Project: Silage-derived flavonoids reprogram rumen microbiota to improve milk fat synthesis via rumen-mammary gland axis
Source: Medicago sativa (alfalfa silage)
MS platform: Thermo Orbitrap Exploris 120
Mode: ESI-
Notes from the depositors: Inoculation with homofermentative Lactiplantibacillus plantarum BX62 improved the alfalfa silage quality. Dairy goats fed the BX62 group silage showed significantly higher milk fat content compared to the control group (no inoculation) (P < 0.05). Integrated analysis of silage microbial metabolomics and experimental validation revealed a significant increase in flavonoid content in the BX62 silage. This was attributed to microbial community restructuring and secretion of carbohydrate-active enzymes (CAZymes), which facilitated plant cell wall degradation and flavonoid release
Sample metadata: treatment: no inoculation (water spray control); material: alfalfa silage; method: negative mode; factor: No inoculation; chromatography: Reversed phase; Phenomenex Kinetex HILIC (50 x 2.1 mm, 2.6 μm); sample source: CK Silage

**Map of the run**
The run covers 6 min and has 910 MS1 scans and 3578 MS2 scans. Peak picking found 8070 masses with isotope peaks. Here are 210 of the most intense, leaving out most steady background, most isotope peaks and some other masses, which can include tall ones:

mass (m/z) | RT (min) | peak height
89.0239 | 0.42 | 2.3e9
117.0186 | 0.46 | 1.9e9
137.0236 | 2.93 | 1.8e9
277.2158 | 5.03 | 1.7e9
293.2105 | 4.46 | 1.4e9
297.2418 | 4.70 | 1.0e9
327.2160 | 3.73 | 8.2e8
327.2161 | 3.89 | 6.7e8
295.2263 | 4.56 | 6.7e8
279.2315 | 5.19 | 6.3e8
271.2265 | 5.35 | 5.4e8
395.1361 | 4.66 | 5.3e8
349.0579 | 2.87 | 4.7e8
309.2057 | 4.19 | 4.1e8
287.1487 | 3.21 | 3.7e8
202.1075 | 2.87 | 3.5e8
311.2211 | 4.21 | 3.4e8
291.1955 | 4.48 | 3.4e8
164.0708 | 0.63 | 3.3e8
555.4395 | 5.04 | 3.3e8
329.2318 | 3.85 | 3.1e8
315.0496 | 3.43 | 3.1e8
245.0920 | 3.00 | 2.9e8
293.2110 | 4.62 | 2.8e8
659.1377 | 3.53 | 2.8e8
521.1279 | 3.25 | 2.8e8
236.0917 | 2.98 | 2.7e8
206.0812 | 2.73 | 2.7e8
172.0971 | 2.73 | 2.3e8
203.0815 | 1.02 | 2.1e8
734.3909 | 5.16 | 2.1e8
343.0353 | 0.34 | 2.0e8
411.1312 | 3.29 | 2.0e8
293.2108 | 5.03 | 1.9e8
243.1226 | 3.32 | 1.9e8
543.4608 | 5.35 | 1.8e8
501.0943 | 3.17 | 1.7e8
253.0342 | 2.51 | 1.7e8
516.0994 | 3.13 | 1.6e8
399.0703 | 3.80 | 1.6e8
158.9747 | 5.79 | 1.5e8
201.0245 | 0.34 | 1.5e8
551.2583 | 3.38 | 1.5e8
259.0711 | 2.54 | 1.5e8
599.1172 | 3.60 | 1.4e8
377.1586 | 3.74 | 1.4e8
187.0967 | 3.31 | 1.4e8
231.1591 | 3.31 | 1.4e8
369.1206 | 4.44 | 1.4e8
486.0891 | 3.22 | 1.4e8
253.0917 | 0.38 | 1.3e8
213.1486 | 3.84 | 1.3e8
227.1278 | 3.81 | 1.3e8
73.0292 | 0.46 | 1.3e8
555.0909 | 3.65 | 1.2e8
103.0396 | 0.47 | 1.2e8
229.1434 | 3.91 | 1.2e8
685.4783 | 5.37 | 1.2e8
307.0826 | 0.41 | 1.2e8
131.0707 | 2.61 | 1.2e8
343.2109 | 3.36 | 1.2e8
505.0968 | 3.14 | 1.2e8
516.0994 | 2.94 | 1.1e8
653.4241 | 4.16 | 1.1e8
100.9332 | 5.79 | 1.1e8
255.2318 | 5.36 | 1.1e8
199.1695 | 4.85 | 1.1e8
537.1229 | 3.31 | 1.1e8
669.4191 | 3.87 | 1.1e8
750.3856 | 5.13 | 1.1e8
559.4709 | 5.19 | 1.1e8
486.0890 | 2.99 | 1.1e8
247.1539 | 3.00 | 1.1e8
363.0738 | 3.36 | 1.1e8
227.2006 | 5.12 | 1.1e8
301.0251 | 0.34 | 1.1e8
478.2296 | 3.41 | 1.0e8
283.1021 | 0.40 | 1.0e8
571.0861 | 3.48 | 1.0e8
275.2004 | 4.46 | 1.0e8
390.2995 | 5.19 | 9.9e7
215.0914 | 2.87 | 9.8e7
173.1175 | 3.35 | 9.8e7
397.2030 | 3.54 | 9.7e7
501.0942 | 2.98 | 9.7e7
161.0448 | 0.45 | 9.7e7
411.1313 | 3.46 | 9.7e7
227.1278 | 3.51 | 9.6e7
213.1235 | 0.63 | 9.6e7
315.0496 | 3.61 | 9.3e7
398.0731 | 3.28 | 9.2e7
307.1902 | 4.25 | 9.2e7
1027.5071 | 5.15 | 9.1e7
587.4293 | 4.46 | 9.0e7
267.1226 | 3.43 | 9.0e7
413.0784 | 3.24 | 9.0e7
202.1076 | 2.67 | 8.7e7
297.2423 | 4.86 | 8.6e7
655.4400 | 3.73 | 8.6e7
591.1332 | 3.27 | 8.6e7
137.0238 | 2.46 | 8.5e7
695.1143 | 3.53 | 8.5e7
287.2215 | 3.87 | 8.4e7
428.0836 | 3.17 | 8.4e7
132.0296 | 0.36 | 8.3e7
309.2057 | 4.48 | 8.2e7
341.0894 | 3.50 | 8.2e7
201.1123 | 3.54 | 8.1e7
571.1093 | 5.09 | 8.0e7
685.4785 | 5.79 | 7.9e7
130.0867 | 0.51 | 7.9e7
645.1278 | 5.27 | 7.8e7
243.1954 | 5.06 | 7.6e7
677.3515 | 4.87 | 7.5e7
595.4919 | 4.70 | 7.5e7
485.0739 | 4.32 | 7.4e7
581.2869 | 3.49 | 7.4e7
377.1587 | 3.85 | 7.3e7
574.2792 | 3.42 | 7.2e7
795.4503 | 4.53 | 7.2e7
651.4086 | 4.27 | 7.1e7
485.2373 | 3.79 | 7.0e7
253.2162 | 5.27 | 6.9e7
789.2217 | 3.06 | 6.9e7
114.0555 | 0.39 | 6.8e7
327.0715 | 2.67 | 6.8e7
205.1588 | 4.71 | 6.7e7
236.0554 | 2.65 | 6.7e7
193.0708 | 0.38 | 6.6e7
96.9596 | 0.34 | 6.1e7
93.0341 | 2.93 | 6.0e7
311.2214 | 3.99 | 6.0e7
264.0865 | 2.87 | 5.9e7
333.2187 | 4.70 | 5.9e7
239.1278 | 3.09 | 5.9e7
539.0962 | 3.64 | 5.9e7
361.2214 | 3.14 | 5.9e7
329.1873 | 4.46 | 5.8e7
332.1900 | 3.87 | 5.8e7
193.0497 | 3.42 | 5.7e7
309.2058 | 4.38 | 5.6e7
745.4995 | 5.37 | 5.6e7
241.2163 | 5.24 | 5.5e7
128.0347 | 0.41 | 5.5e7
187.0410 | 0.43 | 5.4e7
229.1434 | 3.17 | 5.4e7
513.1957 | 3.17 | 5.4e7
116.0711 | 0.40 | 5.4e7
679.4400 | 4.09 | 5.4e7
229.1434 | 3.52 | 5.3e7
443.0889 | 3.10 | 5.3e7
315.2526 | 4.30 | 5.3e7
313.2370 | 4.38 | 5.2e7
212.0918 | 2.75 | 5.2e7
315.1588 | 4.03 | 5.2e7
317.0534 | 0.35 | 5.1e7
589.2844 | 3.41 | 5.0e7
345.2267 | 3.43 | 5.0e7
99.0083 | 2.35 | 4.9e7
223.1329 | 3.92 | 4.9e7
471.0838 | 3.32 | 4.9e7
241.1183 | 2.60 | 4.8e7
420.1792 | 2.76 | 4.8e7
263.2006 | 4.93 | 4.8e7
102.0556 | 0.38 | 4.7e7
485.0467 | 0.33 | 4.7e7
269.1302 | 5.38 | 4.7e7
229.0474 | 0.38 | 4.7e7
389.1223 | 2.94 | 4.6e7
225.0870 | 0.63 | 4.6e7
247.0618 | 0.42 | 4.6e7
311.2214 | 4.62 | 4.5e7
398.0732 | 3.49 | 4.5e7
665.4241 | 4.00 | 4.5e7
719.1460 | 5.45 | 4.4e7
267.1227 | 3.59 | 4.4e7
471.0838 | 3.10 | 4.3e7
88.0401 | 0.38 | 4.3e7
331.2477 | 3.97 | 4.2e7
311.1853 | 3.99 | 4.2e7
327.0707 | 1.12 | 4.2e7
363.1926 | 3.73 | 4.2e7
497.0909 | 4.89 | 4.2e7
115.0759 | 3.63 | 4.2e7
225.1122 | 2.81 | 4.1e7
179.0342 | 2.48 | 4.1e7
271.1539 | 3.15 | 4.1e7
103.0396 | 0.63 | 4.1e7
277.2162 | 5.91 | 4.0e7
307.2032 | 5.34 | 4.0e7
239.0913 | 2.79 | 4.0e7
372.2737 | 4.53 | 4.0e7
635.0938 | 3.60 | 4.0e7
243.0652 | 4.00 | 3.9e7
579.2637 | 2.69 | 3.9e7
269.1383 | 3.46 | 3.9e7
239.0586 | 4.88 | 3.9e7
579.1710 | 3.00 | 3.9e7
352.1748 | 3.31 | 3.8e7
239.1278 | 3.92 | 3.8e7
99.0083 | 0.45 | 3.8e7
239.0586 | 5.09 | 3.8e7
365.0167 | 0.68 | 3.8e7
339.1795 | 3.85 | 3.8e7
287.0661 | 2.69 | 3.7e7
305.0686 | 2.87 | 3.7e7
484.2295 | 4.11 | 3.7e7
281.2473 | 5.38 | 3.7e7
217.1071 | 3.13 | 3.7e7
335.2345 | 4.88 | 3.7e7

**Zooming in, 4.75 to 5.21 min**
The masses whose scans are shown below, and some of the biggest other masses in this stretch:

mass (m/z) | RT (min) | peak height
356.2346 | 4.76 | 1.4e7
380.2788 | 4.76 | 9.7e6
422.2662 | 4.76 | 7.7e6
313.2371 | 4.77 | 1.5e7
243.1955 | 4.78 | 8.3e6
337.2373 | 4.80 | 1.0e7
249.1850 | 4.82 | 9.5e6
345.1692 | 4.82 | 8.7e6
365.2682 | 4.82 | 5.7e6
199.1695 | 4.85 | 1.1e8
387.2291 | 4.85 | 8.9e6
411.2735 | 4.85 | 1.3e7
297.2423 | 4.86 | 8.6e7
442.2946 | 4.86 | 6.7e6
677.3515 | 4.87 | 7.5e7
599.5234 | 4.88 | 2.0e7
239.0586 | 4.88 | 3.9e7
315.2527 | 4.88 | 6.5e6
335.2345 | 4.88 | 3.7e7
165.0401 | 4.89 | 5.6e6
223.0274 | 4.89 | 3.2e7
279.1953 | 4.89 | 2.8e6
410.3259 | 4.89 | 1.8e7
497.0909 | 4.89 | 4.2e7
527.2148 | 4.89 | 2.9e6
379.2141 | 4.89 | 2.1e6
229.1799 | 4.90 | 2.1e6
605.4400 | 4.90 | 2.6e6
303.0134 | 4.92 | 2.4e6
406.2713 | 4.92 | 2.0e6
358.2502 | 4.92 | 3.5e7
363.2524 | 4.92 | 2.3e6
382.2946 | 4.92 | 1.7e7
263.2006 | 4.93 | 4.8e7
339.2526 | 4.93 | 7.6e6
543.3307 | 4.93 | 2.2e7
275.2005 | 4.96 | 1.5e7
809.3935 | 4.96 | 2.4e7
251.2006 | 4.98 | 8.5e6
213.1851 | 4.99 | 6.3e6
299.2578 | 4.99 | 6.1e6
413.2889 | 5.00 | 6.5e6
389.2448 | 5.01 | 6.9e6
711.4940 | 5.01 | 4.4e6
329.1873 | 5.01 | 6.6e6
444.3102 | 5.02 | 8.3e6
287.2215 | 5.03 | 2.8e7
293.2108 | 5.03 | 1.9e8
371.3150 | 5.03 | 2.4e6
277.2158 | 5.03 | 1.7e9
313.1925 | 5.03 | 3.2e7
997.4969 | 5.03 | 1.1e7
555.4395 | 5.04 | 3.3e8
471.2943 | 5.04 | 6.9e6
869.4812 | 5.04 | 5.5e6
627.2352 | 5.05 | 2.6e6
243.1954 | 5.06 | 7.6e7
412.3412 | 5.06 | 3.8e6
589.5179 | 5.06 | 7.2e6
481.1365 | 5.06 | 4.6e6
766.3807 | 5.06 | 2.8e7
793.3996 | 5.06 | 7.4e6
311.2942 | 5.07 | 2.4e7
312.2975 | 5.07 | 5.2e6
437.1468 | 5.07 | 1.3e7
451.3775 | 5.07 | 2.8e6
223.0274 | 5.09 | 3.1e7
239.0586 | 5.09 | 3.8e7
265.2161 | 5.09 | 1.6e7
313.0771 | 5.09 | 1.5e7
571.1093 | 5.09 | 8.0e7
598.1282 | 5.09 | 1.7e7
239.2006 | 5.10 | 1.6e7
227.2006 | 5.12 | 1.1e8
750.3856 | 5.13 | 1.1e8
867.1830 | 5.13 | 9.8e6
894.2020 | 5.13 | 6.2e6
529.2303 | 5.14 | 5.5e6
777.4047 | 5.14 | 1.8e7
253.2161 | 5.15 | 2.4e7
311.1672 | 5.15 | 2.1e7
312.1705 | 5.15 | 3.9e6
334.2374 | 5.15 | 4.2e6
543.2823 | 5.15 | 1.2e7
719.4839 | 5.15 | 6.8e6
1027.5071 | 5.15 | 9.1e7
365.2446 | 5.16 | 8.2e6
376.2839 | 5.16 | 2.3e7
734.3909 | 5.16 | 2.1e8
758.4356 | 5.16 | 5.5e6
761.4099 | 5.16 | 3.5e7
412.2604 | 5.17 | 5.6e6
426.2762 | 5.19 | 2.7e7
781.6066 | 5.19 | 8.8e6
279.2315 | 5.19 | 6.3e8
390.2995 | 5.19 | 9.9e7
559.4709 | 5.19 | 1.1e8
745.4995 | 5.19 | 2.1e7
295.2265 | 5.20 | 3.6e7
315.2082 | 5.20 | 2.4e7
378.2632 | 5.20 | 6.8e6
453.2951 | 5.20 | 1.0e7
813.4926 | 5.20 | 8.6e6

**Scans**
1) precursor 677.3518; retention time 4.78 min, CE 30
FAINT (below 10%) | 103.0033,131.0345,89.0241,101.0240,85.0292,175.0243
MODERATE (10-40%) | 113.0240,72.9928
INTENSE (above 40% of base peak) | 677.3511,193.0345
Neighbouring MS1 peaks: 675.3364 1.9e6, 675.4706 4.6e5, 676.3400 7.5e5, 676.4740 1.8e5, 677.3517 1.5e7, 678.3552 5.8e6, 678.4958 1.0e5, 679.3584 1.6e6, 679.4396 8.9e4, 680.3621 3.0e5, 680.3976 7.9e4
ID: C36H54O12, [M-H]-: Medicagenic acid 3-O-b-D-glucuronide or an isomer (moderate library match). O(C1OC(C(=O)O)C(O)C(O)C1O)C1C(O)CC2(C)C(CCC3(C)C2CC=C2C4CC(C)(C)CCC4(C(=O)O)CCC23C)C1(C)C(=O)O. (Lipids and lipid-like molecules > Steroids and steroid derivatives).
Fragment ions:
- 677.3511 C36H53O12- (precursor)
- 193.0345 C6H9O7-
- 175.0243 C6H7O6-
- 131.0345 C5H7O4-
- 113.0240 C5H5O3-
- 101.0240 C4H5O3-
- 89.0241 C3H5O3-
- 72.9928 C2HO3-

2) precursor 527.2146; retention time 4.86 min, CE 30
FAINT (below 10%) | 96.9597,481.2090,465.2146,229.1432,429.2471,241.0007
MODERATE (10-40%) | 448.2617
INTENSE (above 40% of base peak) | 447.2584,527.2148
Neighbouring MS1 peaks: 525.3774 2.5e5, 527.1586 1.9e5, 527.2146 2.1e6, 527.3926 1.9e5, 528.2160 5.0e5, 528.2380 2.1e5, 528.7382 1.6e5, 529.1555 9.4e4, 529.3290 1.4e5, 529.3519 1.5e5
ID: Composition C22H39O12S-; not identified further. Confidence 0.96. Class: Fatty Acyls.
Fragment ions:
- 527.2148 C22H39O12S- (precursor)
- 481.2090 C21H37O10S- (CH2O2 lost)
- 465.2146 C21H37O9S- (CH2O3 lost)
- 447.2584 C22H39O9- (SO3 lost)
- 96.9597 HO4S-

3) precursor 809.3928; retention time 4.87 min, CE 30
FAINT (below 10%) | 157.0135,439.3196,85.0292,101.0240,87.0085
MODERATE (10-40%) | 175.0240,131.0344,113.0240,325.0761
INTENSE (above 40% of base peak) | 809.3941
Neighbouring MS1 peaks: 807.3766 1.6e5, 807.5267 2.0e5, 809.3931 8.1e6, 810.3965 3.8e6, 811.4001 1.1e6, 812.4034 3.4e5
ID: Ion C41H61O16-, likely [M-H]- of C41H62O16; structure open. Confidence 0.99.
Fragment ions:
- 809.3941 C41H61O16- (precursor)
- 439.3196 C29H43O3-
- 325.0761 C11H17O11-
- 175.0240 C6H7O6-
- 157.0135 C6H5O5-
- 131.0344 C5H7O4-
- 113.0240 C5H5O3-
- 101.0240 C4H5O3-
- 87.0085 C3H3O3-
- 85.0292 C4H5O2-

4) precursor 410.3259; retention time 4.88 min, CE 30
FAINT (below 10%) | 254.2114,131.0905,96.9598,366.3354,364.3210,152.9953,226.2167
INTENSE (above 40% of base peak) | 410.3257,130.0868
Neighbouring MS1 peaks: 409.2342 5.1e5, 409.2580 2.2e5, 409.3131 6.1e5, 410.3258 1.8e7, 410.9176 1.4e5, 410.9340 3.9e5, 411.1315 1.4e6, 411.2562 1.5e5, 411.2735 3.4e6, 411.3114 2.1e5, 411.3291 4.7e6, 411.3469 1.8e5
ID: Ion C24H44NO4-, likely [M-H]- of C24H45NO4; structure open. Confidence 0.99. Class: Carboxylic acids and derivatives.
Fragment ions:
- 410.3257 C24H44NO4- (precursor)
- 254.2114 C15H28NO2-
- 130.0868 C6H12NO2-

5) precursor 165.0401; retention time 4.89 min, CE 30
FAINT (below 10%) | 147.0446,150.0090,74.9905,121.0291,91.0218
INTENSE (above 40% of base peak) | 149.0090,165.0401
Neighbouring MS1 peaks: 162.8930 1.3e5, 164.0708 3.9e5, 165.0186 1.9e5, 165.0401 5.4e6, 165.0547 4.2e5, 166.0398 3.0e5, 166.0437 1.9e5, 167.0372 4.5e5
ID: Ranked ion formulas (unconfirmed): C6H13OS2- 0.62. If right, neutral C6H14OS2, [M-H]-. If C6H13OS2-: fragment formulas: 149.0090 C5H9OS2-, 74.9905 C2H3OS-. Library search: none.

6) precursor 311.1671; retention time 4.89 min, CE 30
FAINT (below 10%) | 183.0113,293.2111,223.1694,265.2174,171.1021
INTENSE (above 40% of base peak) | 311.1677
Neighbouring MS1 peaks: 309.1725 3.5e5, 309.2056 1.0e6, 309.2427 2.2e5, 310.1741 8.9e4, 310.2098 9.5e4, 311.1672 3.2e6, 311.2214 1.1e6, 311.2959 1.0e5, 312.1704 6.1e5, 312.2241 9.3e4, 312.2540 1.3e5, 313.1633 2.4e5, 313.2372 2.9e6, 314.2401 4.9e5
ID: Ion C17H27O3S-, likely [M-H]- of C17H28O3S; structure open. This scan alone may not settle the call. Confidence 0.73.
Fragment ions:
- 311.1677 C17H27O3S- (precursor)
- 223.1694 C14H23O2- (C3H4OS lost)
- 183.0113 C8H7O3S-
- 171.1021 C9H15O3-
Structure candidates for C17H28O3S [M-H]-, most likely first:
- 4-undecylbenzenesulfonic acid, CCCCCCCCCCCc1ccc(S(=O)(=O)O)cc1, p=0.20
- 4-undecan-3-ylbenzenesulfonic acid, CCCCCCCCC(CC)c1ccc(S(=O)(=O)O)cc1, p=0.04
- C11-LAS, CCCCCCC(CCCC)c1ccc(S(=O)(=O)O)cc1, p=0.03
- not listed, p=0.73

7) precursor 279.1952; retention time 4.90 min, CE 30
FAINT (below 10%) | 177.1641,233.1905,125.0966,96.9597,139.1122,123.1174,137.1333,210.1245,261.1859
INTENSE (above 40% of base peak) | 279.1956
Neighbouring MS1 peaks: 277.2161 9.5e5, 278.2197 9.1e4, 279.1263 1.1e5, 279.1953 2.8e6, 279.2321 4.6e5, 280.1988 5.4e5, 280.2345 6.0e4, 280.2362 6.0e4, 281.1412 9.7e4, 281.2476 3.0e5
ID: Composition C17H27O3-; not identified further. Confidence 0.99.
Fragment ions:
- 279.1956 C17H27O3- (precursor)
- 261.1859 C17H25O2- (H2O lost)
- 233.1905 C16H25O- (CH2O2 lost)
- 210.1245 C12H18O3-•
- 177.1641 C13H21-
- 139.1122 C9H15O-
- 137.1333 C10H17-
- 125.0966 C8H13O-
- 123.1174 C9H15-

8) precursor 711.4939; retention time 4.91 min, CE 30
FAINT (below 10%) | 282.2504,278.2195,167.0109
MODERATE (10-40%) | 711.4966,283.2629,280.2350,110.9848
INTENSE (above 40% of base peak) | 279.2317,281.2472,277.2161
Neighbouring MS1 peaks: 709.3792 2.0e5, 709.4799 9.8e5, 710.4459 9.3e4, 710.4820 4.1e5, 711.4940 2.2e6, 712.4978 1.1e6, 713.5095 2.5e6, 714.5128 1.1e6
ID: Ion C40H72O8P-, likely [M-H]- of C40H73O8P; structure open. Confidence 1.00. Class: Glycerophospholipids.
Fragment ions:
- 711.4966 C40H72O8P- (precursor)
- 283.2629 C18H35O2-
- 281.2472 C18H33O2-
- 279.2317 C18H31O2-
- 277.2161 C18H29O2-
- 167.0109 C4H8O5P-
- 110.9848 CH4O4P-

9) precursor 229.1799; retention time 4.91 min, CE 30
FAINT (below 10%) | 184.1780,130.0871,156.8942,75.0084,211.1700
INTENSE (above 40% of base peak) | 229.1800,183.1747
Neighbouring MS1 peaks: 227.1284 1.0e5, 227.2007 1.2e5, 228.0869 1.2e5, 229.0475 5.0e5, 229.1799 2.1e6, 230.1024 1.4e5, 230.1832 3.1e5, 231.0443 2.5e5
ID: Composition C13H25O3-; not identified further. Confidence 1.00. Class: Fatty Acyls.
Fragment ions:
- 229.1800 C13H25O3- (precursor)
- 183.1747 C12H23O- (CH2O2 lost)

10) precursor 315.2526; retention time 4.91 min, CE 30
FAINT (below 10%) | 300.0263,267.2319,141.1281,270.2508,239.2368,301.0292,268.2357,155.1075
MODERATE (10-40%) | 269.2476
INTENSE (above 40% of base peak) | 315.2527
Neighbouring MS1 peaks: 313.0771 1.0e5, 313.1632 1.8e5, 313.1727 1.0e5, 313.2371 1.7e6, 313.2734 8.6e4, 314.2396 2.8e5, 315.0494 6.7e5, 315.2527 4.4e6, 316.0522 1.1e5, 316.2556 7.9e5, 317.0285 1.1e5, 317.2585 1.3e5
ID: Composition C18H35O4-; not identified further. Confidence 1.00. Class: Fatty Acyls.
Fragment ions:
- 315.2527 C18H35O4- (precursor)
- 269.2476 C17H33O2- (CH2O2 lost)
- 267.2319 C17H31O2- (CH4O2 lost)
- 239.2368 C16H31O- (C2H4O3 lost)
- 155.1075 C9H15O2-
- 141.1281 C9H17O-

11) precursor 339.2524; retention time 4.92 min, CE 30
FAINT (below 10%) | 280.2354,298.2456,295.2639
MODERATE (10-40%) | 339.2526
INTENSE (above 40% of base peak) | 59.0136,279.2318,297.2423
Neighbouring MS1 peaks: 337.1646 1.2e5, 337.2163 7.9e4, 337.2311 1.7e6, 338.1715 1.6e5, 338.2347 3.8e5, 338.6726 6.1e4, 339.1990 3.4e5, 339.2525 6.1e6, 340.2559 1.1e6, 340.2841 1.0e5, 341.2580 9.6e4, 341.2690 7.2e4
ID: Composition C20H35O4-; not identified further. Confidence 1.00. Class: Fatty Acyls.
Fragment ions:
- 339.2526 C20H35O4- (precursor)
- 297.2423 C18H33O3- (C2H2O lost)
- 295.2639 C19H35O2- (CO2 lost)
- 279.2318 C18H31O2- (C2H4O2 lost)
- 59.0136 C2H3O2-

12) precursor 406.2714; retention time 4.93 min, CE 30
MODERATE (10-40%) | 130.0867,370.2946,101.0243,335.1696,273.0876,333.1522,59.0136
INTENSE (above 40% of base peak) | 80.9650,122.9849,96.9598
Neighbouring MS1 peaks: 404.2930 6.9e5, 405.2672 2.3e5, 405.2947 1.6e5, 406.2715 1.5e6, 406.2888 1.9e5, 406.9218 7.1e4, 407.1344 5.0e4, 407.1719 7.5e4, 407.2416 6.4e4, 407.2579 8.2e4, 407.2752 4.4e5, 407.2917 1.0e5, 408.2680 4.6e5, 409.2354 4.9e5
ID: Precursor loses HCl to 370.2946. Low-mass fragments fit 130.0867 C6H12NO2-, 101.0243 C4H5O3-, 59.0136 C2H3O2-. Formula: undetermined. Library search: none.

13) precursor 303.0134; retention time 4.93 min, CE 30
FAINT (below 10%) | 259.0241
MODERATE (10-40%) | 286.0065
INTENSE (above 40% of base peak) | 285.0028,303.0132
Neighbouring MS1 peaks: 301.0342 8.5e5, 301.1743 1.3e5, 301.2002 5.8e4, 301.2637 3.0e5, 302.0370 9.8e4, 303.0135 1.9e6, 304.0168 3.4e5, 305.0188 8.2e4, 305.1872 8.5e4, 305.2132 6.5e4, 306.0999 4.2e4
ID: Ion C14H7O8-, likely [M-H]- of C14H8O8; structure open. Confidence 0.99.
Fragment ions:
- 303.0132 C14H7O8- (precursor)
- 259.0241 C13H7O6- (CO2 lost)
Structure candidates for C14H8O8 [M-H]-, most likely first:
- O=C(O)c1c(O)c(O)cc2oc3cc(O)cc(O)c3c(=O)c12 (in silico), p=0.15
- O=c1oc2c(O)c(O)cc3c2c2c(c(O)c(O)cc12)OC3O, p=0.04
- not listed, p=0.81

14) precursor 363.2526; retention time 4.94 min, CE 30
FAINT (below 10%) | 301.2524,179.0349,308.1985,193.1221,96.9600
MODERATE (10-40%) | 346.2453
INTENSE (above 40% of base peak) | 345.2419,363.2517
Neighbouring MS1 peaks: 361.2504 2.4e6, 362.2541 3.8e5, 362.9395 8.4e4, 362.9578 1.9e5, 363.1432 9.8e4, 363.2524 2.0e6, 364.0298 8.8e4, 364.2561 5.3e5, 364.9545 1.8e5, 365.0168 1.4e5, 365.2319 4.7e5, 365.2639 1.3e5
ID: Ion C22H35O4-, likely [M-H]- of C22H36O4; structure open. Confidence 0.97.
Fragment ions:
- 363.2517 C22H35O4- (precursor)
- 345.2419 C22H33O3- (H2O lost)
- 301.2524 C21H33O- (CH2O3 lost)
Structure candidates for C22H36O4 [M-H]-, most likely first:
- 16,16-dimethyl Prostaglandin A1, CCCCC(C)(C)C(O)C=CC1C=CC(=O)C1CCCCCCC(=O)O, p=0.19
- not listed, p=0.81

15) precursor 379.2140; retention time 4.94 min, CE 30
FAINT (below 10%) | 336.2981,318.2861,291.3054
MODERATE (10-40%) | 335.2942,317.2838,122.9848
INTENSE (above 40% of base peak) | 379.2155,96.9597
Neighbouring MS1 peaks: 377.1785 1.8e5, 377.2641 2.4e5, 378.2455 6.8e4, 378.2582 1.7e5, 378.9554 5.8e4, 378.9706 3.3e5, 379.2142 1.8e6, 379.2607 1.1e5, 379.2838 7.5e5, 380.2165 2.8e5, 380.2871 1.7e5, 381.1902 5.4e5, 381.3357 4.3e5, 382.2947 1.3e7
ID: Ion C18H35O6S-, likely [M-H]- of C18H36O6S; structure open. Confidence 0.98.
Fragment ions:
- 379.2155 C18H35O6S- (precursor)
- 96.9597 HO4S-
Structure candidates for C18H36O6S [M-H]-, most likely first:
- 10-sulfooxyoctadecanoic acid, CCCCCCCCC(CCCCCCCCC(=O)O)OS(=O)(=O)O, p=0.12
- 9-sulfooxyoctadecanoic acid, CCCCCCCCCC(CCCCCCCC(=O)O)OS(=O)(=O)O, p=0.09
- CCCCCCC(CCCCCCCCCCC(=O)O)OS(=O)(=O)O (in silico), p=0.04
- not listed, p=0.75

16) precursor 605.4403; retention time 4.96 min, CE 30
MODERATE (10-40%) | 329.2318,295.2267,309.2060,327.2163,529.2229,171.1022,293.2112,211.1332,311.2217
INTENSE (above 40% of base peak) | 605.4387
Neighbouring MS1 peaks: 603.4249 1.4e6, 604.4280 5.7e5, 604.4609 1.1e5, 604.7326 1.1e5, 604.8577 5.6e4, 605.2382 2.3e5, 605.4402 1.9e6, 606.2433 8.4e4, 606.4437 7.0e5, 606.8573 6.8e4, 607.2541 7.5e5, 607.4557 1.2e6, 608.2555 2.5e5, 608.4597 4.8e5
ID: Best ion formula, uncertain: C36H61O7-. Confidence 0.56.
Fragment ions:
- 605.4387 C36H61O7- (precursor)
- 329.2318 C18H33O5-
- 327.2163 C18H31O5-
- 311.2217 C18H31O4-
- 309.2060 C18H29O4-
- 295.2267 C18H31O3-
- 293.2112 C18H29O3-
- 211.1332 C12H19O3-
- 171.1022 C9H15O3-

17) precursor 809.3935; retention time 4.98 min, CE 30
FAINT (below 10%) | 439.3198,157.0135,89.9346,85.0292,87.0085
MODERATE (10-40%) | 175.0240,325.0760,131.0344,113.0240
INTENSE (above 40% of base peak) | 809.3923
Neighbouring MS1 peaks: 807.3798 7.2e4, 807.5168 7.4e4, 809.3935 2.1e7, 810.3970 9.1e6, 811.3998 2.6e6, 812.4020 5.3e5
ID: Ion C41H61O16-, likely [M-H]- of C41H62O16; structure open. Confidence 0.99.
Fragment ions:
- 809.3923 C41H61O16- (precursor)
- 439.3198 C29H43O3-
- 325.0760 C11H17O11-
- 175.0240 C6H7O6-
- 157.0135 C6H5O5-
- 131.0344 C5H7O4-
- 113.0240 C5H5O3-
- 87.0085 C3H3O3-
- 85.0292 C4H5O2-

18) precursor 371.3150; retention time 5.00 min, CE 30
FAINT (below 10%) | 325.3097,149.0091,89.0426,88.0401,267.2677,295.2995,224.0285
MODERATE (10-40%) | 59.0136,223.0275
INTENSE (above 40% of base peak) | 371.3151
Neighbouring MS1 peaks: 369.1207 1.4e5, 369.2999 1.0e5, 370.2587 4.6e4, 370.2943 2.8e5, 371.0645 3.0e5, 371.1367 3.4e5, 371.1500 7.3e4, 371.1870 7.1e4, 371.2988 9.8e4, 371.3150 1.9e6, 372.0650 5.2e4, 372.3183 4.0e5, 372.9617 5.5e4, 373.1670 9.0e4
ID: Composition C22H43O4-; not identified further. Confidence 0.96.
Fragment ions:
- 371.3151 C22H43O4- (precursor)
- 325.3097 C21H41O2- (CH2O2 lost)
- 295.2995 C20H39O- (C2H4O3 lost)
- 267.2677 C18H35O-
- 59.0136 C2H3O2-

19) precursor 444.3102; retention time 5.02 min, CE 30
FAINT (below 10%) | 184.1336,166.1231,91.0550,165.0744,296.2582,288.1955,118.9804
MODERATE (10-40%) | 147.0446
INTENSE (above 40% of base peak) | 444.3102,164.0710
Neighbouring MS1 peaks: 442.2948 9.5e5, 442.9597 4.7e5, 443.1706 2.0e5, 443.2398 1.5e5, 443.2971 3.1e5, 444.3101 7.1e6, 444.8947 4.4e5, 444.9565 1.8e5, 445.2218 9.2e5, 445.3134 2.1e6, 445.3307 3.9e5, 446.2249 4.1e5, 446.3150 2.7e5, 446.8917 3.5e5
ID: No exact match. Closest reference: FA 18:1 amide of phenylalanine ([M-H]- 428.3170), shifted by +15.9949 (+O). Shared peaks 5, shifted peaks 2. That gives C27H43NO4 ([M-H]-). The scaffold is a hypothesis.
Fragment ions:
- 444.3102 C27H42NO4- (precursor)
- 296.2582 C18H34NO2-
- 164.0710 C9H10NO2-
- 147.0446 C9H7O2-
- 91.0550 C7H7-

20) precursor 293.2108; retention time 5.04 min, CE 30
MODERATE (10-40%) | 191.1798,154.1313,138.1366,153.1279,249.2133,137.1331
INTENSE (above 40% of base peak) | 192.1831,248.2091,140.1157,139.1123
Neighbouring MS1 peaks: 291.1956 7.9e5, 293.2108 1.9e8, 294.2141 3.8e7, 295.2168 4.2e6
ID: Best ion formula, uncertain: C18H29O3-. Some main peaks are unassigned, so the spectrum may be mixed.

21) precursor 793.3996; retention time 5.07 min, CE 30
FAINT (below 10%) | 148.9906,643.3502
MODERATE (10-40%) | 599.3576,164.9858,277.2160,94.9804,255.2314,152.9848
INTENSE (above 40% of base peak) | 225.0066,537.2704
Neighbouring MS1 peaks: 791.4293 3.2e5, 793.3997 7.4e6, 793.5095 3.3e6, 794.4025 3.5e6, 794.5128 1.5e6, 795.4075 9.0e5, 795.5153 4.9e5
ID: Formula: undetermined. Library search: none.

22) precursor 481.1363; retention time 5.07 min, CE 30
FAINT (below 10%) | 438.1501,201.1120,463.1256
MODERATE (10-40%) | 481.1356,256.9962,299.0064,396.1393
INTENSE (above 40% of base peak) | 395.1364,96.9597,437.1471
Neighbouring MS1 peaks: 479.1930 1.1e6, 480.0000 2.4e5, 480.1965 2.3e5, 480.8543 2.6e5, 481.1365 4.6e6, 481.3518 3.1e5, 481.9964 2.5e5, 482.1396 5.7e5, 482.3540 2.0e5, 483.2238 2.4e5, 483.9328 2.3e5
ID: Ion C19H29O12S-, likely [M-H]- of C19H30O12S; structure open. Confidence 0.95.
Fragment ions:
- 481.1356 C19H29O12S- (precursor)
- 437.1471 C18H29O10S- (CO2 lost)
- 395.1364 C16H27O9S- (C3H2O3 lost)
- 299.0064 C8H11O10S-
- 256.9962 C6H9O9S-
- 96.9597 HO4S-

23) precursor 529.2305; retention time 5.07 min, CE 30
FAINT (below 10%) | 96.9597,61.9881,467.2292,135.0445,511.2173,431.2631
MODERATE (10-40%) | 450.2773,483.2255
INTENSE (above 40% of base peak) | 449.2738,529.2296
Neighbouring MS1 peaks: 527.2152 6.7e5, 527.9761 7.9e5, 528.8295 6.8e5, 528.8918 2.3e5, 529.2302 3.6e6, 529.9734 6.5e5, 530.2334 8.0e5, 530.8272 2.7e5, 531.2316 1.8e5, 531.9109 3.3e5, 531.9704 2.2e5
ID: Composition C22H41O12S-; not identified further. Confidence 0.95.
Fragment ions:
- 529.2296 C22H41O12S- (precursor)
- 483.2255 C21H39O10S- (CH2O2 lost)
- 449.2738 C22H41O9- (SO3 lost)
- 96.9597 HO4S-

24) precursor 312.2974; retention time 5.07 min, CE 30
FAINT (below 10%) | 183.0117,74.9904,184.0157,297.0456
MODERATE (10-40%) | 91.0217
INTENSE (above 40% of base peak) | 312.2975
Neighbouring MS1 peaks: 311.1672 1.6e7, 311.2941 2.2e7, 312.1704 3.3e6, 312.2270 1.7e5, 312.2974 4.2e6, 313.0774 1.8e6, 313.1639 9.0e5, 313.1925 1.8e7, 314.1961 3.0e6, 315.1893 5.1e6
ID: Best ion formula, uncertain: C20H39O2-. What was isolated is the M+1 isotope of that ion. The spectrum may be mixed.

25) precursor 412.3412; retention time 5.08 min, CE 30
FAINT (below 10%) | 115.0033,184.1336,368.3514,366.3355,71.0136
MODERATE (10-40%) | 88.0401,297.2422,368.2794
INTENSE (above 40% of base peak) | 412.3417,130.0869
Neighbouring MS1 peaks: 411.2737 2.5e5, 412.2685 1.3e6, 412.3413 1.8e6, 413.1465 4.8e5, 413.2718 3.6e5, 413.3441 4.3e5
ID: Composition C24H46NO4-; not identified further. Confidence 1.00. Class: Carboxylic acids and derivatives.
Fragment ions:
- 412.3417 C24H46NO4- (precursor)
- 368.3514 C23H46NO2- (CO2 lost)
- 368.2794 C21H38NO4- (C3H8 lost)
- 366.3355 C23H44NO2- (CH2O2 lost)
- 297.2422 C18H33O3-
- 184.1336 C10H18NO2-
- 130.0869 C6H12NO2-
- 115.0033 C4H3O4-
- 88.0401 C3H6NO2-
- 71.0136 C3H3O2-

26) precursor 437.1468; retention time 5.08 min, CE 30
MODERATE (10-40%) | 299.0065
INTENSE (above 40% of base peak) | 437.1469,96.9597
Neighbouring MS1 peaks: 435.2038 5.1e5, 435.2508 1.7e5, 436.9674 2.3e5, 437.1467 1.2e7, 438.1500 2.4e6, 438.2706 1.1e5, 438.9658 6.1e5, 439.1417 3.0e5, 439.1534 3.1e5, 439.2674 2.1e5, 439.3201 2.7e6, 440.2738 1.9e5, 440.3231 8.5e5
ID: Ranked ion formulas (unconfirmed): C18H29O10S- 0.33. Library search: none.

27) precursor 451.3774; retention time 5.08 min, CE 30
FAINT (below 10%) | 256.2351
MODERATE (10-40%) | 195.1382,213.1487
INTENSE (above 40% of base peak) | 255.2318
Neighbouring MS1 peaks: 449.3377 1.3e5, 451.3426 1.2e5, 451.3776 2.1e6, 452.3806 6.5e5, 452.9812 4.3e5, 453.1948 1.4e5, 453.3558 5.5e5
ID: Ion C28H51O4-, likely [M-H]- of C28H52O4; structure open. Confidence 0.98.
Fragment ions:
- 255.2318 C16H31O2-
- 213.1487 C12H21O3-
- 195.1382 C12H19O2-
Structure candidates for C28H52O4 [M-H]-, most likely first:
- CCCC=CC(CCCCCC(=O)O)OC(=O)CCCCCCCCCCCCCCC (in silico), p=0.06
- CCCCCCC=CCC(CC(=O)O)OC(=O)CCCCCCCCCCCCCCC (in silico), p=0.04
- not listed, p=0.90

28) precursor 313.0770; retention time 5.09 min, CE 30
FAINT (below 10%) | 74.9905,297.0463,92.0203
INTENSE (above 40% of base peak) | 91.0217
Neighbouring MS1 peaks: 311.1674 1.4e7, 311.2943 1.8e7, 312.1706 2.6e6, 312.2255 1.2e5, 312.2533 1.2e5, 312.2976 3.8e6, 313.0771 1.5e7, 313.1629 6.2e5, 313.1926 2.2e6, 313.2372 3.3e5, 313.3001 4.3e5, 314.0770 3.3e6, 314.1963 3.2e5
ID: Ranked ion formulas (unconfirmed): C11H21O6S2- 0.81; C14H18ClN2O2S- 0.18. If right, neutral C11H22O6S2, [M-H]-. If C11H21O6S2-: peaks explained: 91.0217 C3H7OS-, 74.9905 C2H3OS-. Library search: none.

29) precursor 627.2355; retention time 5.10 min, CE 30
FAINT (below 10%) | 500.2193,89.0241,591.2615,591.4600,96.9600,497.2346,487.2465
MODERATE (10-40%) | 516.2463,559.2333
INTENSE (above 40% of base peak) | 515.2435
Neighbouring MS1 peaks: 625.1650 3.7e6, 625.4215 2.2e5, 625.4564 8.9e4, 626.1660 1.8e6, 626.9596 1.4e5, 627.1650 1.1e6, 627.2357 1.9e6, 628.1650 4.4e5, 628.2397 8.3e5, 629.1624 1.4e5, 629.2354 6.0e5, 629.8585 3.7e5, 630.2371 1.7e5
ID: Best ion formula, uncertain: C35H36ClN4O5-. Confidence 0.51.
Fragment ions:
- 89.0241 C3H5O3-

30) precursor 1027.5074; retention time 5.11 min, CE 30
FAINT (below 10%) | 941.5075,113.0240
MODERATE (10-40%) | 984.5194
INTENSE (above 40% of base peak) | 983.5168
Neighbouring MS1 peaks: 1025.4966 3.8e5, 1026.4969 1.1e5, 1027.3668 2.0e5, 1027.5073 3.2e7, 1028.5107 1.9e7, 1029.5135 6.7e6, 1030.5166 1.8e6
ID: Ion C51H79O21-, likely [M-H]- of C51H80O21; structure open. Confidence 0.98. Class: Prenol lipids.
Fragment ions:
- 983.5168 C50H79O19- (CO2 lost)
Structure candidates for C51H80O21 [M-H]-, most likely first:
- 3-(4'O-Malonyl)Rha(1-2)Gal(1-2)GluA-Soyasaponenol B( NMR), CC1OC(OC2C(OC3C(OC4CCC5(C)C(CCC6(C)C5CC=C5C7CC(C)(C)CC(O)C7(C)CCC56C)C4(C)CO)OC(C(=O)O)C(O)C3O)OC(CO)C(O)C2O)C(O)C(O)C1OC(=O)CC(=O)O, p=0.16
- CC1OC(OC2CCC3(C)C(CCC4(C)C3C=CC35OCC6(CCC(C)(C)CC63)C(O)CC45C)C2(C)CO)C(OC2OC(COC(=O)CC(=O)O)C(O)C(O)C2O)C(OC2OC(CO)C(O)C(O)C2O)C1O, p=0.06
- not listed, p=0.78

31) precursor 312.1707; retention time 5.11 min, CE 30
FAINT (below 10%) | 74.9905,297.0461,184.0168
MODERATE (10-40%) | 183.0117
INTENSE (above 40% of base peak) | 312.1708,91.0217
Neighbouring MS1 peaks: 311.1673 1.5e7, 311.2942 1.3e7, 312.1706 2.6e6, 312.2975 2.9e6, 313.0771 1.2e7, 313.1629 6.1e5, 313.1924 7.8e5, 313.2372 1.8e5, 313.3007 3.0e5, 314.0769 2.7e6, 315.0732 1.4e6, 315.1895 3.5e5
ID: Ion C17H27O3S-, likely [M-H]- of C17H28O3S; structure open. What was isolated is the M+1 isotope of that ion. Confidence 0.81. The spectrum may be mixed.

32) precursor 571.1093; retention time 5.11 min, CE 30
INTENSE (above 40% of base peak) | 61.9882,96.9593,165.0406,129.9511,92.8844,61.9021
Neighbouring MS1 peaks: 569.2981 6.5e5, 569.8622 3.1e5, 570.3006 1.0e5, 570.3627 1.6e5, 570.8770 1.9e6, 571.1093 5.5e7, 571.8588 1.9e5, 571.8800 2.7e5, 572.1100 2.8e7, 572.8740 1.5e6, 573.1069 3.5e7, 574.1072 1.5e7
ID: Reads as inorganic or metal-containing ion. Confidence 0.65.

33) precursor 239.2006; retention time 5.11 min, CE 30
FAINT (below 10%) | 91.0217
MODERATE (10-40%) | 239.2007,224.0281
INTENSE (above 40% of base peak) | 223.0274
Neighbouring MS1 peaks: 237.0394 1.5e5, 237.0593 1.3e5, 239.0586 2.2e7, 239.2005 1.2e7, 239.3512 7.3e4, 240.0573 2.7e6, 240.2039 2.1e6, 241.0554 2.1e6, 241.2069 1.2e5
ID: Ion C15H27O2-, likely [M-H]- of C15H28O2; structure open. Some main peaks are unassigned, so the spectrum may be mixed. The spectrum may be mixed.

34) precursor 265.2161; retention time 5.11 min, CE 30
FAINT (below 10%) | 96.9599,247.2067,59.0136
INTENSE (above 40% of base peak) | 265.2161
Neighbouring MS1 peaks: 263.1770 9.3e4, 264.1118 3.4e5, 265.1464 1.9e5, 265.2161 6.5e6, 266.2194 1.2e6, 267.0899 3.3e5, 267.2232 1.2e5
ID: Composition C17H29O2-; not identified further.

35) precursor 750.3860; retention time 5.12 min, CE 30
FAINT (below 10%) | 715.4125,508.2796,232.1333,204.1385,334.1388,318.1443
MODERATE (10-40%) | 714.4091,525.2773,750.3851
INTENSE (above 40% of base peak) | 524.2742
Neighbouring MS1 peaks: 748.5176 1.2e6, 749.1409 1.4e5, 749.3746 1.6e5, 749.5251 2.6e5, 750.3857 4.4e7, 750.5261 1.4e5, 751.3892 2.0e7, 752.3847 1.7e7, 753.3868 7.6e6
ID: Best ion formula, uncertain: C42H57ClN3O7-. Confidence 0.50.
Fragment ions:
- 750.3851 C42H57ClN3O7- (precursor)
- 714.4091 C42H56N3O7- (HCl lost)
- 524.2742 C29H38N3O6-
- 508.2796 C29H38N3O5-

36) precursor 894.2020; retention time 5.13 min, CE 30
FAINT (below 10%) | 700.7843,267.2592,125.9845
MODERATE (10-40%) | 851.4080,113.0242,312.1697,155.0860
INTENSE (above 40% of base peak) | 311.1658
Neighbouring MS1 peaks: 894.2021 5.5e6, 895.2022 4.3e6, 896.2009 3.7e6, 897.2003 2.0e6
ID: Low-mass fragments fit 155.0860 C12H11-, 113.0242 C5H5O3-. Formula: undetermined. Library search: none.

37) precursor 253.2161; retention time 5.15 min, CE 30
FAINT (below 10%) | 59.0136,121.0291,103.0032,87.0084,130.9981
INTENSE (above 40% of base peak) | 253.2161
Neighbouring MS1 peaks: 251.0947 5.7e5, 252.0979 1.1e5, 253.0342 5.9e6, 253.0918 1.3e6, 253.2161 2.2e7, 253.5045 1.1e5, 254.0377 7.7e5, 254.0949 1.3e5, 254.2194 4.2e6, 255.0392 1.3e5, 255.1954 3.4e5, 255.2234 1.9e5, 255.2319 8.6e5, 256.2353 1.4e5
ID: Composition C16H29O2-; not identified further. May be an in-source fragment.

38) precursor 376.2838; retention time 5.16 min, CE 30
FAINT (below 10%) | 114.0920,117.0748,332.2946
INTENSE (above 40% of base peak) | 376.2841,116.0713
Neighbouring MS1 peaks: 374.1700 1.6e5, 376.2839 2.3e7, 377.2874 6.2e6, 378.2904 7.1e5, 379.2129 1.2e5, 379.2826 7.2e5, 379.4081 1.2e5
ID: Likely the lipid FA 18:3 amide of valine (C23H39NO3, [M-H]-). Confidence 0.75.
Fragment ions:
- 376.2841 C23H38NO3- (precursor)
- 116.0713 C5H10NO2-

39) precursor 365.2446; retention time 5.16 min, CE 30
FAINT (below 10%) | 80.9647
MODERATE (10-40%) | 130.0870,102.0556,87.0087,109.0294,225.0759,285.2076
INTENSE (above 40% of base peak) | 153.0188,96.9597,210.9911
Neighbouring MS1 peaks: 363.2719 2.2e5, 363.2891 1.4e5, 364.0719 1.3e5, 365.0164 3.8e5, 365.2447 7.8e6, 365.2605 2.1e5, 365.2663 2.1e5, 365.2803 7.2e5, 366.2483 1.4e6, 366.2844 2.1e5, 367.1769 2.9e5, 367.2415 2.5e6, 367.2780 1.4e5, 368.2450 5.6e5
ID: Low-mass fragments fit 130.0870 C6H12NO2-, 109.0294 C6H5O2-, 102.0556 C4H8NO2-, 87.0087 C3H3O3-. Formula: undetermined. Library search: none.

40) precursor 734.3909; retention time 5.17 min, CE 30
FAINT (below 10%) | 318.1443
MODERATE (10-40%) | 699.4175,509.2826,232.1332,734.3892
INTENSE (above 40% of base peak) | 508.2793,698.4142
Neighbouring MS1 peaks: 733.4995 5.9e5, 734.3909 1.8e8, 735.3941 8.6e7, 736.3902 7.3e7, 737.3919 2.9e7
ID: Likely Antioxidant TH-1790, Cc1cc(C(C)(C)C)c(O)c(C)c1Cn1c(=O)n(Cc2c(C)cc(C(C)(C)C)c(O)c2C)c(=O)n(Cc2c(C)cc(C(C)(C)C)c(O)c2C)c1=O or a close isomer (C42H57N3O6, [M+Cl]-). Confidence 0.81. Class: Benzene and substituted derivatives.
Fragment ions:
- 734.3892 C42H57ClN3O6- (precursor)
- 698.4142 C42H56N3O6- (HCl lost)
- 508.2793 C29H38N3O5-
- 318.1443 C16H20N3O4-
- 232.1332 C14H18NO2-
Structure candidates for C42H57N3O6 [M+Cl]-, most likely first:
- Antioxidant TH-1790, Cc1cc(C(C)(C)C)c(O)c(C)c1Cn1c(=O)n(Cc2c(C)cc(C(C)(C)C)c(O)c2C)c(=O)n(Cc2c(C)cc(C(C)(C)C)c(O)c2C)c1=O, p=0.37
- CCCCc1cc(C)c(Cn2c(=O)n(Cc3c(C)cc(CCCC)c(O)c3C)c(=O)n(Cc3c(C)cc(CCCC)c(O)c3C)c2=O)c(C)c1O, p=0.10
- Cc1c(O)cc(C(C)(C)C)c(C)c1Cn1c(=O)n(Cc2c(C)c(O)cc(C(C)(C)C)c2C)c(=O)n(Cc2c(C)c(O)cc(C(C)(C)C)c2C)c1=O, p=0.10
- CCC(C)c1cc(C)c(Cn2c(=O)n(Cc3c(C)cc(C(C)CC)c(O)c3C)c(=O)n(Cc3c(C)cc(C(C)CC)c(O)c3C)c2=O)c(C)c1O, p=0.05
- CC(C)c1cc(Cn2c(=O)n(Cc3cc(C(C)C)c(O)c(C(C)C)c3)c(=O)n(Cc3cc(C(C)C)c(O)c(C(C)C)c3)c2=O)cc(C(C)C)c1O, p=0.05
- not listed, p=0.33

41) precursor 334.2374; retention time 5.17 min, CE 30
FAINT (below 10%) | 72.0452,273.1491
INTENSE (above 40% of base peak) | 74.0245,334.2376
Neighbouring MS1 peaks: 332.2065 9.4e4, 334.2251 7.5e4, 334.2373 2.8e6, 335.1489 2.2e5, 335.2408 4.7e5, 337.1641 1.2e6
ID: Likely the lipid FA 18:3 amide of glycine (C20H33NO3, [M-H]-). Confidence 0.75.
Fragment ions:
- 334.2376 C20H32NO3- (precursor)
- 74.0245 C2H4NO2-
- 72.0452 C3H6NO-

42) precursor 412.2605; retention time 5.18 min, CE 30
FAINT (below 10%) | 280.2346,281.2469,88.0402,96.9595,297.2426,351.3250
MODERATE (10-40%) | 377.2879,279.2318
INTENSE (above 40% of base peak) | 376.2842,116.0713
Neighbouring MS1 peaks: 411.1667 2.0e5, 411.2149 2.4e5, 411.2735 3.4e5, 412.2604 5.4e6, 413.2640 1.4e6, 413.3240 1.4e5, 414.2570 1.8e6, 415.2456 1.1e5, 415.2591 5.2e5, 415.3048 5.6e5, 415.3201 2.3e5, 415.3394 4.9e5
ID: Elutes with scan 38, and the two masses fit one molecule, C23H39NO3, as [M-H]- there and [M+Cl]- here. That would make the ion C23H39ClNO3-.
Fragment ions:
- 376.2842 C23H38NO3- (HCl lost)
- 281.2469 C18H33O2-
- 279.2318 C18H31O2-
- 116.0713 C5H10NO2-
- 88.0402 C3H6NO2-

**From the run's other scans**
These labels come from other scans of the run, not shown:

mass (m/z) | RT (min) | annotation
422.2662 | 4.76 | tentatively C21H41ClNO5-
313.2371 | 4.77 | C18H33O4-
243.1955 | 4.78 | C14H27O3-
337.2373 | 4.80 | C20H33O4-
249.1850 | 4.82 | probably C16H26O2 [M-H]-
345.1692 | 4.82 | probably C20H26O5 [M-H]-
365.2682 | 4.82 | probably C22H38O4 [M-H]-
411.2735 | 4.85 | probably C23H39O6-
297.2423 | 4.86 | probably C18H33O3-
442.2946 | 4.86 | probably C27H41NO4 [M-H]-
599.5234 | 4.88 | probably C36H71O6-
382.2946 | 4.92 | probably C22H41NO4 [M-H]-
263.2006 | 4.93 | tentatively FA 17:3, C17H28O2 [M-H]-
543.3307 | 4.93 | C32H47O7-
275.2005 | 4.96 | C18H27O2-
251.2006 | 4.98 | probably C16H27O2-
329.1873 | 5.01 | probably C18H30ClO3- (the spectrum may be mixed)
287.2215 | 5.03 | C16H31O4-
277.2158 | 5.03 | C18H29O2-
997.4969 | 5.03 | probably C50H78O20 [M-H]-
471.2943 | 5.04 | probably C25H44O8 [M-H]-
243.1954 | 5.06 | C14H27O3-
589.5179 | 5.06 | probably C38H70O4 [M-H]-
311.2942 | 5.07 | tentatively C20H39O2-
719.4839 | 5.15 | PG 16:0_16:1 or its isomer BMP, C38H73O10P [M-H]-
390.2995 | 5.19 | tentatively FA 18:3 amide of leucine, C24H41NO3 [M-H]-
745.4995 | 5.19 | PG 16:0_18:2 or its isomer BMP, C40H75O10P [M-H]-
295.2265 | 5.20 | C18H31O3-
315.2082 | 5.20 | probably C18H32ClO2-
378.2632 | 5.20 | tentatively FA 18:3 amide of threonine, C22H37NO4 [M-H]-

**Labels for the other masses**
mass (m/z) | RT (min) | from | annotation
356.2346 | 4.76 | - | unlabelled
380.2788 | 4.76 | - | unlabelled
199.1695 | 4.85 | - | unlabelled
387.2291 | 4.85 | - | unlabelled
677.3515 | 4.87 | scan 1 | tentatively Medicagenic acid 3-O-b-D-glucuronide or an isomer, C36H54O12 [M-H]-
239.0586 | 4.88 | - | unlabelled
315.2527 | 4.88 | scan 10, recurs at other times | C18H35O4- (perhaps background, or a peak's tail)
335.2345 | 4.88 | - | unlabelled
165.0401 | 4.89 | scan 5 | unlabelled
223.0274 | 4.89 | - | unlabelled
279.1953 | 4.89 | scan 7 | C17H27O3-
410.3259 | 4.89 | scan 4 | probably C24H45NO4 [M-H]-
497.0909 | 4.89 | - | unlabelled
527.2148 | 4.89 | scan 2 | C22H39O12S-
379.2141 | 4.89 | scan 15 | probably C18H36O6S [M-H]-
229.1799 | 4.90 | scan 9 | C13H25O3-
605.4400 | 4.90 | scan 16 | tentatively C36H61O7-
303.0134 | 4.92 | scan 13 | probably C14H8O8 [M-H]-
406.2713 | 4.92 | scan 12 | unlabelled
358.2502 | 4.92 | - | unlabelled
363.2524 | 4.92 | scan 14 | probably C22H36O4 [M-H]-
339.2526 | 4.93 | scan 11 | C20H35O4-
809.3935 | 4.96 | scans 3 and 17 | probably C41H62O16 [M-H]-
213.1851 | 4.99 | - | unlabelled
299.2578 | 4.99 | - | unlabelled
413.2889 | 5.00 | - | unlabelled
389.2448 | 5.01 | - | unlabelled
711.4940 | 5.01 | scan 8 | probably C40H73O8P [M-H]-
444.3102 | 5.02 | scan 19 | probably C27H43NO4 [M-H]-
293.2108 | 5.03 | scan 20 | tentatively C18H29O3- (the spectrum may be mixed)
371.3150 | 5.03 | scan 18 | C22H43O4-
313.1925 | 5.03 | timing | probably [M+Cl]- of the molecule that gives 277.2158 (C18H30O2)
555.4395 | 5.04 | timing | probably [2M-H]- of the molecule that gives 277.2158 (C18H30O2)
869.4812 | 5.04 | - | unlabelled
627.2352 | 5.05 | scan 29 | tentatively C35H36ClN4O5-
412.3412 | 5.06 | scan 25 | C24H46NO4-
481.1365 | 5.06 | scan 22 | probably C19H30O12S [M-H]-
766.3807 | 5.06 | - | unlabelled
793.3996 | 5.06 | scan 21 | unlabelled
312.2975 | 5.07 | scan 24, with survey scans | probably an isotope peak of 311.2942
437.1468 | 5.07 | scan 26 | unlabelled
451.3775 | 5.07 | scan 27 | probably C28H52O4 [M-H]-
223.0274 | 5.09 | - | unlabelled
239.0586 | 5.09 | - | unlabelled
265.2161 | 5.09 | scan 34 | probably C17H29O2-
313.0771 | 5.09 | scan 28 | unlabelled
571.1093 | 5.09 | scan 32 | probably an inorganic or metal-containing ion
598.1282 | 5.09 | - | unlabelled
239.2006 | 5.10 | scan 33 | probably C15H28O2 [M-H]- (the spectrum may be mixed)
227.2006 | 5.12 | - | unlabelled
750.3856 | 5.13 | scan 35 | tentatively C42H57ClN3O7-
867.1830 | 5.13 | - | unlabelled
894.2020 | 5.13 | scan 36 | unlabelled
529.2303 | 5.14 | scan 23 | C22H41O12S-
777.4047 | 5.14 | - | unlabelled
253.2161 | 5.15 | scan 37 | probably C16H29O2-
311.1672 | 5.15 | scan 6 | probably C17H28O3S [M-H]-
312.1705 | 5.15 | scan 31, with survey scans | probably an isotope peak of 311.1672
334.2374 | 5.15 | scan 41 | likely FA 18:3 amide of glycine, C20H33NO3 [M-H]-
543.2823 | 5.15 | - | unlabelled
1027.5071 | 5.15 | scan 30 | probably C51H80O21 [M-H]-
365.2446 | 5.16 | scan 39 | unlabelled
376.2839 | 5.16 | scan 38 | likely FA 18:3 amide of valine, C23H39NO3 [M-H]-
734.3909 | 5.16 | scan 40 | likely Antioxidant TH-1790 or an isomer, C42H57N3O6 [M+Cl]-, usually a lab contaminant
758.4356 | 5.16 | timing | probably [M+CH3COO]- of the molecule that gives 734.3909 (likely Antioxidant TH-1790 or an isomer), usually a lab contaminant
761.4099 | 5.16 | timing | probably [M+NO3]- of the molecule that gives 734.3909 (likely Antioxidant TH-1790 or an isomer), usually a lab contaminant
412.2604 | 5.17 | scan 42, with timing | probably [M+Cl]- of the molecule that gives 376.2839 (likely FA 18:3 amide of valine)
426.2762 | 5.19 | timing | probably [M+Cl]- of the molecule that gives 390.2995 (tentatively FA 18:3 amide of leucine)
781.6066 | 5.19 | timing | probably [2M-H]- of the molecule that gives 390.2995 (tentatively FA 18:3 amide of leucine)
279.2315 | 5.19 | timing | probably [M-H]- of the molecule that gives 315.2082 (C18H32O2)
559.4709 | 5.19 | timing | probably [2M-H]- of the molecule that gives 315.2082 (C18H32O2)
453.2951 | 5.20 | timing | probably [M+NO3]- of the molecule that gives 390.2995 (tentatively FA 18:3 amide of leucine)
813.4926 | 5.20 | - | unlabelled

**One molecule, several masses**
- At 5.03 min, 3 masses probably come from one molecule, C18H30O2: 277.2158 [M-H]-, 313.1925 [M+Cl]- and 555.4395 [2M-H]-.
- At 5.16 min, 3 masses probably come from one molecule, likely Antioxidant TH-1790 or an isomer (C42H57N3O6), usually a lab contaminant: 734.3909 [M+Cl]-, 758.4356 [M+CH3COO]- and 761.4099 [M+NO3]-.
- At 5.16 min, 2 masses probably come from one molecule, likely FA 18:3 amide of valine (C23H39NO3): 376.2839 [M-H]- and 412.2604 [M+Cl]-.
- At 5.19 min, 4 masses probably come from one molecule, tentatively FA 18:3 amide of leucine (C24H41NO3): 390.2995 [M-H]-, 426.2762 [M+Cl]-, 453.2951 [M+NO3]- and 781.6066 [2M-H]-.
- At 5.20 min, 3 masses probably come from one molecule, C18H32O2: 315.2082 [M+Cl]-, 279.2315 [M-H]- and 559.4709 [2M-H]-.